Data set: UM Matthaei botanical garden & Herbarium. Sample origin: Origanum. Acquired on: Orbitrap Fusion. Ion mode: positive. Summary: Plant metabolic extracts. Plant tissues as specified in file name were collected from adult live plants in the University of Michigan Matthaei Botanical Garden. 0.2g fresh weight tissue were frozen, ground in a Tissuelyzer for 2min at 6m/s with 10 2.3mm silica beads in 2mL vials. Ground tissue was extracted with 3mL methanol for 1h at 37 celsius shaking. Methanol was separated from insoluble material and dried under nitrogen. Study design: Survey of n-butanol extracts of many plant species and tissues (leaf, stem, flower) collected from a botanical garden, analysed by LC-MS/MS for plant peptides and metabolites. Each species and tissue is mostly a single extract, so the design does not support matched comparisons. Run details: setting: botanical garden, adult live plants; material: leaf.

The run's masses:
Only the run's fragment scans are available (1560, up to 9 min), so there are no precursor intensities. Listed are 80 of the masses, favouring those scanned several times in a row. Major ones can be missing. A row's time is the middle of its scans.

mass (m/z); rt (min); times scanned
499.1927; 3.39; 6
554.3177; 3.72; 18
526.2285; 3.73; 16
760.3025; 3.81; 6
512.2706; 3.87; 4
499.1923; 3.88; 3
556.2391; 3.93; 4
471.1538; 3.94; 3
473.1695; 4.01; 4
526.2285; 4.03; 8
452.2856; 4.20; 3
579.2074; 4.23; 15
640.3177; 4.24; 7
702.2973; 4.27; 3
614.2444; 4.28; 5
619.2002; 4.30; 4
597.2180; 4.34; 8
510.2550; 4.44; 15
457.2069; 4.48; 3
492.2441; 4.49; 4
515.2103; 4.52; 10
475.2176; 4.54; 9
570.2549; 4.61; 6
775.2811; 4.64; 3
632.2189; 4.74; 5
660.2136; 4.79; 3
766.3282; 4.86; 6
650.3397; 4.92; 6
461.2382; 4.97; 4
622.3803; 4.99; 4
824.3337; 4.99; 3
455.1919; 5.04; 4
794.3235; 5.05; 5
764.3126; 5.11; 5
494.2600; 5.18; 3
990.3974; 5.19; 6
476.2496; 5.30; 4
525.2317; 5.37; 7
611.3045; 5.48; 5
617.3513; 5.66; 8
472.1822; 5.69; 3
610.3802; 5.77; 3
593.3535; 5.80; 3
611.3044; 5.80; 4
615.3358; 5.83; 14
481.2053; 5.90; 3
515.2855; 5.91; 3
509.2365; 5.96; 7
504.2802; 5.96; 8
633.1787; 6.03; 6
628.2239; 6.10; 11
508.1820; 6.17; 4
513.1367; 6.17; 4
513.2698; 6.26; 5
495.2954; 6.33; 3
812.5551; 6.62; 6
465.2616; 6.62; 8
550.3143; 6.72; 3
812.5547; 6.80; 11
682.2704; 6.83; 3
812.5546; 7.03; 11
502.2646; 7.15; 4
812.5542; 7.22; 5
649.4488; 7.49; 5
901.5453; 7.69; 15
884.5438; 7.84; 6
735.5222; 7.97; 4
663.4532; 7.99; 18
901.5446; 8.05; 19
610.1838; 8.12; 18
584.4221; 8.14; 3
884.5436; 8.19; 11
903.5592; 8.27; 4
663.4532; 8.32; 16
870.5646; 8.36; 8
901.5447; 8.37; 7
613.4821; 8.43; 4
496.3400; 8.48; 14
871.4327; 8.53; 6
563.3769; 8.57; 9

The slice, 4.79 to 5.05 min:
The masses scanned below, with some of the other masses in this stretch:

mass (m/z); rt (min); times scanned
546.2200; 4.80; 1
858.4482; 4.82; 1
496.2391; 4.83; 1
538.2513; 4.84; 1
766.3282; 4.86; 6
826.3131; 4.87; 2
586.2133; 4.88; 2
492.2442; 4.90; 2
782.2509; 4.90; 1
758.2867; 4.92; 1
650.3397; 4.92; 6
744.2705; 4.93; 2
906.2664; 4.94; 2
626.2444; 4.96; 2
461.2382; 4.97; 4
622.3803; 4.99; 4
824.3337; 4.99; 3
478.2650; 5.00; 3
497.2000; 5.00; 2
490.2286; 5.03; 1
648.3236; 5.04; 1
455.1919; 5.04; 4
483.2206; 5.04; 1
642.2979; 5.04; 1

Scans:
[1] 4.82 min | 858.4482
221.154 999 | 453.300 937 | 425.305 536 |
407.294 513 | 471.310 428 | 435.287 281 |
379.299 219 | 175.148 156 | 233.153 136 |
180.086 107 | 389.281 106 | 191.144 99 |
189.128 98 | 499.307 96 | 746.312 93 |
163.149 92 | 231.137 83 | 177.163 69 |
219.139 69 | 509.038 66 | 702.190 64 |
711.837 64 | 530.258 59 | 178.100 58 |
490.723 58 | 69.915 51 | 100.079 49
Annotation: Ion C42H68NO17+, likely [M+NH4]+ of C42H64O17; structure open.
Peaks:
530.258: C25H40NO11+
499.307: C30H43O6+
471.310: C29H43O5+
453.300: C29H41O4+
425.305: C28H41O3+
407.294: C28H39O2+
379.299: C27H39O+
233.153: C15H21O2+
221.154: C14H21O2+
219.139: C14H19O2+
191.144: C13H19O+
189.128: C13H17O+
180.086: C6H14NO5+
177.163: C13H21+
175.148: C13H19+
163.149: C12H19+

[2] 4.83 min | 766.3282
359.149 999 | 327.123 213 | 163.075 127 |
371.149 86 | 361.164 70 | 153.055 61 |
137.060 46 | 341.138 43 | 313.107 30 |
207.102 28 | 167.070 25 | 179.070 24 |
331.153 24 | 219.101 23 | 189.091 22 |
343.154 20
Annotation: Ion C37H52NO16+, likely [M+NH4]+ of C37H48O16; structure open.
Peaks:
371.149: C21H23O6+
361.164: C20H25O6+
359.149: C20H23O6+
341.138: C20H21O5+
327.123: C19H19O5+
163.075: C10H11O2+
153.055: C8H9O3+
137.060: C8H9O2+

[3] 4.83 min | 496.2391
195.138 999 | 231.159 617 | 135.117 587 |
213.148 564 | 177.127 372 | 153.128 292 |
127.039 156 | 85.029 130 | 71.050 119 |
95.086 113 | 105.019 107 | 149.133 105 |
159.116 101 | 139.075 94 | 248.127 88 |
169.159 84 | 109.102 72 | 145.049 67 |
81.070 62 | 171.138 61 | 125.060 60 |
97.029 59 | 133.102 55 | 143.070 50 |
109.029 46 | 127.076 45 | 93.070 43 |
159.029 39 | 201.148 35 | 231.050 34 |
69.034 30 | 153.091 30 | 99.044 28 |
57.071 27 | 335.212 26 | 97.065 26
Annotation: Ion C21H38NO12+, likely [M+NH4]+ of C21H34O12; structure open.
Peaks:
248.127: C14H18NO3+
231.159: C12H23O4+
213.148: C12H21O3+
195.138: C12H19O2+
177.127: C12H17O+
171.138: C10H19O2+
169.159: C11H21O+
159.116: C12H15+
153.128: C10H17O+
149.133: C11H17+
145.049: C6H9O4+
143.070: C7H11O3+
139.075: C8H11O2+
135.117: C10H15+
133.102: C10H13+
127.076: C7H11O2+
125.060: C7H9O2+
109.102: C8H13+
109.029: C6H5O2+
105.019: C3H5O4+
97.029: C5H5O2+
95.086: C7H11+
93.070: C7H9+
85.029: C4H5O2+
81.070: C6H9+
71.050: C4H7O+

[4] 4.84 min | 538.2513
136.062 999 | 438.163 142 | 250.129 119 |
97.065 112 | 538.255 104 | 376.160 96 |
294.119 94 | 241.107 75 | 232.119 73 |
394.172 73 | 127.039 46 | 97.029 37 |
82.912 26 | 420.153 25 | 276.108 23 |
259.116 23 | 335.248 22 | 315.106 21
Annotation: Composition C23H40NO13+; not identified further. A better scan would help confirm this.

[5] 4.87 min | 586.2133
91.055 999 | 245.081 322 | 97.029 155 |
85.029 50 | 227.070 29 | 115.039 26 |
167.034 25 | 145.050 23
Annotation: Ion C26H36NO14+, likely [M+NH4]+ of C26H32O14; structure open.
Peaks:
245.081: C14H13O4+
97.029: C5H5O2+
91.055: C7H7+
85.029: C4H5O2+

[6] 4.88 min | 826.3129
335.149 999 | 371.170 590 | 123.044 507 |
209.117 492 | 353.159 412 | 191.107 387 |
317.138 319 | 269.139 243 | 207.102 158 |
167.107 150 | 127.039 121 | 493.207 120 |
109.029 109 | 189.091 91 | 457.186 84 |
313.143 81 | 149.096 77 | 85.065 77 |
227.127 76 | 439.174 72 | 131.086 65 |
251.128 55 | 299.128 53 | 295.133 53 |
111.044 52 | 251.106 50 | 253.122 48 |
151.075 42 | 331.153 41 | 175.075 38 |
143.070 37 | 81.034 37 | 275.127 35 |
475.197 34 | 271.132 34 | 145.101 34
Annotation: Ion C38H52NO19+, likely [M+NH4]+ of C38H48O19; structure open.
Peaks:
493.207: C25H33O10+
457.186: C25H29O8+
439.174: C25H27O7+
371.170: C18H27O8+
353.159: C18H25O7+
335.149: C18H23O6+
331.153: C19H23O5+
317.138: C18H21O5+
313.143: C19H21O4+
299.128: C18H19O4+
295.133: C19H19O3+
269.139: C14H21O5+
253.122: C17H17O2+
251.128: C14H19O4+
251.106: C17H15O2+
227.127: C12H19O4+
209.117: C12H17O3+
207.102: C12H15O3+
191.107: C12H15O2+
189.091: C12H13O2+
167.107: C10H15O2+
151.075: C9H11O2+
149.096: C10H13O+
131.086: C10H11+
123.044: C7H7O2+
111.044: C6H7O2+
109.029: C6H5O2+
85.065: C5H9O+

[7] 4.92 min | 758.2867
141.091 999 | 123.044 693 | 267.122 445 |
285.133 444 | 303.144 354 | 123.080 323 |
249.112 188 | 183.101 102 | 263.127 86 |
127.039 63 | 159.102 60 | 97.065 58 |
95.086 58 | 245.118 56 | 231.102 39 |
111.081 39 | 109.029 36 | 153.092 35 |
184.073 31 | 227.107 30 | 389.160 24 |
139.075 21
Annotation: Tentative composition C34H48NO18+.
Peaks:
303.144: C14H23O7+
285.133: C14H21O6+
267.122: C14H19O5+
263.127: C15H19O4+
249.112: C14H17O4+
245.118: C15H17O3+
183.101: C10H15O3+
159.102: C8H15O3+
141.091: C8H13O2+
123.080: C8H11O+
123.044: C7H7O2+
97.065: C6H9O+
95.086: C7H11+

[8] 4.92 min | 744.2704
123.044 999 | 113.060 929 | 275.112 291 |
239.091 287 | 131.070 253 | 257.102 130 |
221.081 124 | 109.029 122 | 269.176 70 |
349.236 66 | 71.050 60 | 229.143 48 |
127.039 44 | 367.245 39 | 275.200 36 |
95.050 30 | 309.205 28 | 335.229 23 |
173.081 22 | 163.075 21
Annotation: Ion C33H46NO18+, likely [M+NH4]+ of C33H42O18; structure open.
Peaks:
349.236: C21H33O4+
275.112: C12H19O7+
269.176: C15H25O4+
257.102: C12H17O6+
239.091: C12H15O5+
229.143: C12H21O4+
221.081: C12H13O4+
131.070: C6H11O3+
123.044: C7H7O2+
113.060: C6H9O2+
109.029: C6H5O2+
71.050: C4H7O+

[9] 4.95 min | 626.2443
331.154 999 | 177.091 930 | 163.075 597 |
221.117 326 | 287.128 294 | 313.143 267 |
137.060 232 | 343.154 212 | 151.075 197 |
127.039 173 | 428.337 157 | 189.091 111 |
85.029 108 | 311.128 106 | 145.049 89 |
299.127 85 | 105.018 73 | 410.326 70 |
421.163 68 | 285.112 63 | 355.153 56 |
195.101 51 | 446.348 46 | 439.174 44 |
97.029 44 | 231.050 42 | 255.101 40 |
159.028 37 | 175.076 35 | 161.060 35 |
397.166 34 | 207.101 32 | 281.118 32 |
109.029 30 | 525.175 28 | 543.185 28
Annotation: Ion C29H40NO14+, likely [M+NH4]+ of C29H36O14; structure open.
Peaks:
355.153: C21H23O5+
343.154: C20H23O5+
331.154: C19H23O5+
313.143: C19H21O4+
311.128: C19H19O4+
299.127: C18H19O4+
287.128: C17H19O4+
285.112: C17H17O4+
255.101: C16H15O3+
231.050: C9H11O7+
221.117: C13H17O3+
195.101: C11H15O3+
189.091: C12H13O2+
177.091: C11H13O2+
163.075: C10H11O2+
151.075: C9H11O2+
145.049: C6H9O4+
137.060: C8H9O2+
105.018: C3H5O4+
97.029: C5H5O2+
85.029: C4H5O2+
Candidates for C29H36O14 [M+NH4]+, with the chance of each:
19% COc1cc(C2Oc3c(OC)cc(CCCO)cc3C2COC2OC(COC(=O)CC(=O)O)C(O)C(O)C2O)ccc1O (in silico)
81% something else

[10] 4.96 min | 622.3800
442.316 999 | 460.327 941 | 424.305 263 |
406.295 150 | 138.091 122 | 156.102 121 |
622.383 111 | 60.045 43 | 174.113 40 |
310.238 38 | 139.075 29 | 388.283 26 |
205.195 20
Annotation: Ion C30H56NO12+, likely [M+H]+ of C30H55NO12; structure open.
Peaks:
622.383: C30H56NO12+ precursor
460.327: C24H46NO7+ (C6H10O5 lost)
442.316: C24H44NO6+ (C6H12O6 lost)
424.305: C24H42NO5+ (C6H14O7 lost)
156.102: C8H14NO2+
138.091: C8H12NO+
60.045: C2H6NO+

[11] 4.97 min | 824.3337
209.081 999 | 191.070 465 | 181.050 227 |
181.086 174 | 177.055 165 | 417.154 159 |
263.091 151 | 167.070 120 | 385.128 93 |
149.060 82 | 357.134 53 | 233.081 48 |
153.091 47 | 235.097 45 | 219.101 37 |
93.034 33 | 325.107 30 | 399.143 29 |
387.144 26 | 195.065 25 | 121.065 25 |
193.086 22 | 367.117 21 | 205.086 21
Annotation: Ion C39H54NO18+, likely [M+NH4]+ of C39H50O18; structure open.
Peaks:
417.154: C22H25O8+
385.128: C21H21O7+
357.134: C20H21O6+
263.091: C14H15O5+
235.097: C13H15O4+
233.081: C13H13O4+
209.081: C11H13O4+
191.070: C11H11O3+
181.086: C10H13O3+
181.050: C9H9O4+
177.055: C10H9O3+
167.070: C9H11O3+
153.091: C9H13O2+
149.060: C9H9O2+
Candidates for C39H50O18 [M+NH4]+, with the chance of each:
9% COc1cc(C2OCC3C(c4cc(OC)c(OC(CO)C(O)c5cc(OC)c(OC6OC(CO)C(O)C(O)C6O)c(OC)c5)c(OC)c4)OCC23)cc(OC)c1O
7% COc1cc(C(O)C(CO)Oc2c(OC)cc(C3OCC4C(c5cc(OC)c(OC6OC(CO)C(O)C(O)C6O)c(OC)c5)OCC34)cc2OC)cc(OC)c1O
84% something else

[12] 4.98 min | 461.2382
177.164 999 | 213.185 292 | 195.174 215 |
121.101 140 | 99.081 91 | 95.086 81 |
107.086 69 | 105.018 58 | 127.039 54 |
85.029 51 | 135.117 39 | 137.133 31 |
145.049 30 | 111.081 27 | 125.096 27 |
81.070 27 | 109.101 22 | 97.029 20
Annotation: Composition C22H37O10+; not identified further.
Peaks:
213.185: C13H25O2+
195.174: C13H23O+
177.164: C13H21+
121.101: C9H13+
107.086: C8H11+
105.018: C3H5O4+
99.081: C6H11O+
95.086: C7H11+
85.029: C4H5O2+

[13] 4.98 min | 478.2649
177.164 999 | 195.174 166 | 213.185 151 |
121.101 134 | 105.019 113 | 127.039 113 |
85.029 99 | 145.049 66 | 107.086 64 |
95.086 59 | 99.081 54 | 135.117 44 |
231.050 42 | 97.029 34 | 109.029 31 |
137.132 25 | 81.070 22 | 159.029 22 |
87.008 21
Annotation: Ion C22H40NO10+, likely [M+NH4]+ of C22H36O10; structure open.
Peaks:
231.050: C9H11O7+
213.185: C13H25O2+
195.174: C13H23O+
177.164: C13H21+
145.049: C6H9O4+
135.117: C10H15+
121.101: C9H13+
107.086: C8H11+
105.019: C3H5O4+
99.081: C6H11O+
95.086: C7H11+
85.029: C4H5O2+

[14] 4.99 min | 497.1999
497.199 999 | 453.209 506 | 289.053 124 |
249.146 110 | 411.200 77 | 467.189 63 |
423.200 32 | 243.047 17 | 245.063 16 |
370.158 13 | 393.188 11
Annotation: Composition C22H34NaO11+; not identified further. Another ion of the same compound would help confirm this.
Peaks:
497.199: C22H34NaO11+ precursor
467.189: C21H32NaO10+ (CH2O lost)
453.209: C21H34NaO9+ (CO2 lost)
423.200: C20H32NaO8+ (C2H2O3 lost)
411.200: C19H32NaO8+ (C3H2O3 lost)
289.053: C9H14NaO9+
249.146: C13H22NaO3+

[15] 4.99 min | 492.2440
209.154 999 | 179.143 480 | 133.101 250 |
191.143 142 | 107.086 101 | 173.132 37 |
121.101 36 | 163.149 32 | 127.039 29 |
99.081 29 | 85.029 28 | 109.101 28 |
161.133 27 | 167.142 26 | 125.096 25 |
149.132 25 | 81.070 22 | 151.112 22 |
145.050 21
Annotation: Ion C22H38NO11+, likely [M+NH4]+ of C22H34O11; structure open.
Peaks:
209.154: C13H21O2+
191.143: C13H19O+
179.143: C12H19O+
133.101: C10H13+
107.086: C8H11+

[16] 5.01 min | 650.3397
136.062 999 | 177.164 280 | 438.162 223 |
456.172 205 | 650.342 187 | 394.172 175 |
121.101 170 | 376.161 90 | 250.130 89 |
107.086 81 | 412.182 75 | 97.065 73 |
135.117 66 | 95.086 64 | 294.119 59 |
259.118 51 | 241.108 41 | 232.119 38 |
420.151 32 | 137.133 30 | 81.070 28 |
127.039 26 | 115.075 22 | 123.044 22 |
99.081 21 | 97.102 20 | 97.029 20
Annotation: Tentative composition C31H48N5O10+.
Peaks:
650.342: C31H48N5O10+ precursor
456.172: C18H26N5O9+ (C13H22O lost)
438.162: C18H24N5O8+
412.182: C17H26N5O7+
259.118: C12H19O6+
177.164: C13H21+
136.062: C5H6N5+
135.117: C10H15+
121.101: C9H13+
107.086: C8H11+
97.065: C6H9O+
95.086: C7H11+

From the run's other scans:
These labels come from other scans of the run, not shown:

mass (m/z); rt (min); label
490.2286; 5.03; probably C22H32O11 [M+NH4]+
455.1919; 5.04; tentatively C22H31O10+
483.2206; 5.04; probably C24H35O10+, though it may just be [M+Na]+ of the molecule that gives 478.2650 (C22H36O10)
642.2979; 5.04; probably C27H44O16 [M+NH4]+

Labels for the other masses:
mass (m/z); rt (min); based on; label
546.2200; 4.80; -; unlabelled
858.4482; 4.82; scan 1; probably C42H64O17 [M+NH4]+
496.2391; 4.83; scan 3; probably C21H34O12 [M+NH4]+
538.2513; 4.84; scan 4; probably C23H40NO13+
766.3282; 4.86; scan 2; probably C37H48O16 [M+NH4]+
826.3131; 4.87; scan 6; probably C38H48O19 [M+NH4]+
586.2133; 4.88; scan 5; probably C26H32O14 [M+NH4]+
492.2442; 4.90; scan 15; probably C22H34O11 [M+NH4]+
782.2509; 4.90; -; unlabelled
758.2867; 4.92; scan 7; tentatively C34H48NO18+
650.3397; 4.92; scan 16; tentatively C31H48N5O10+
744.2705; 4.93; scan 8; probably C33H42O18 [M+NH4]+
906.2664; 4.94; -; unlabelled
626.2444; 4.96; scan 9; probably C29H36O14 [M+NH4]+
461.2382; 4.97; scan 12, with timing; probably [M+H]+ of the molecule that gives 478.2650 (C22H36O10)
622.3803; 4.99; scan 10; probably C30H55NO12 [M+H]+
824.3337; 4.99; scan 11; probably C39H50O18 [M+NH4]+
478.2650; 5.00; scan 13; probably C22H36O10 [M+NH4]+
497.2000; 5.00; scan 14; probably C22H34NaO11+
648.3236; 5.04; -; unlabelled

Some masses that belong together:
- At 5.00 min, 2 masses probably come from one molecule, C22H36O10: 478.2650 [M+NH4]+ and 461.2382 [M+H]+.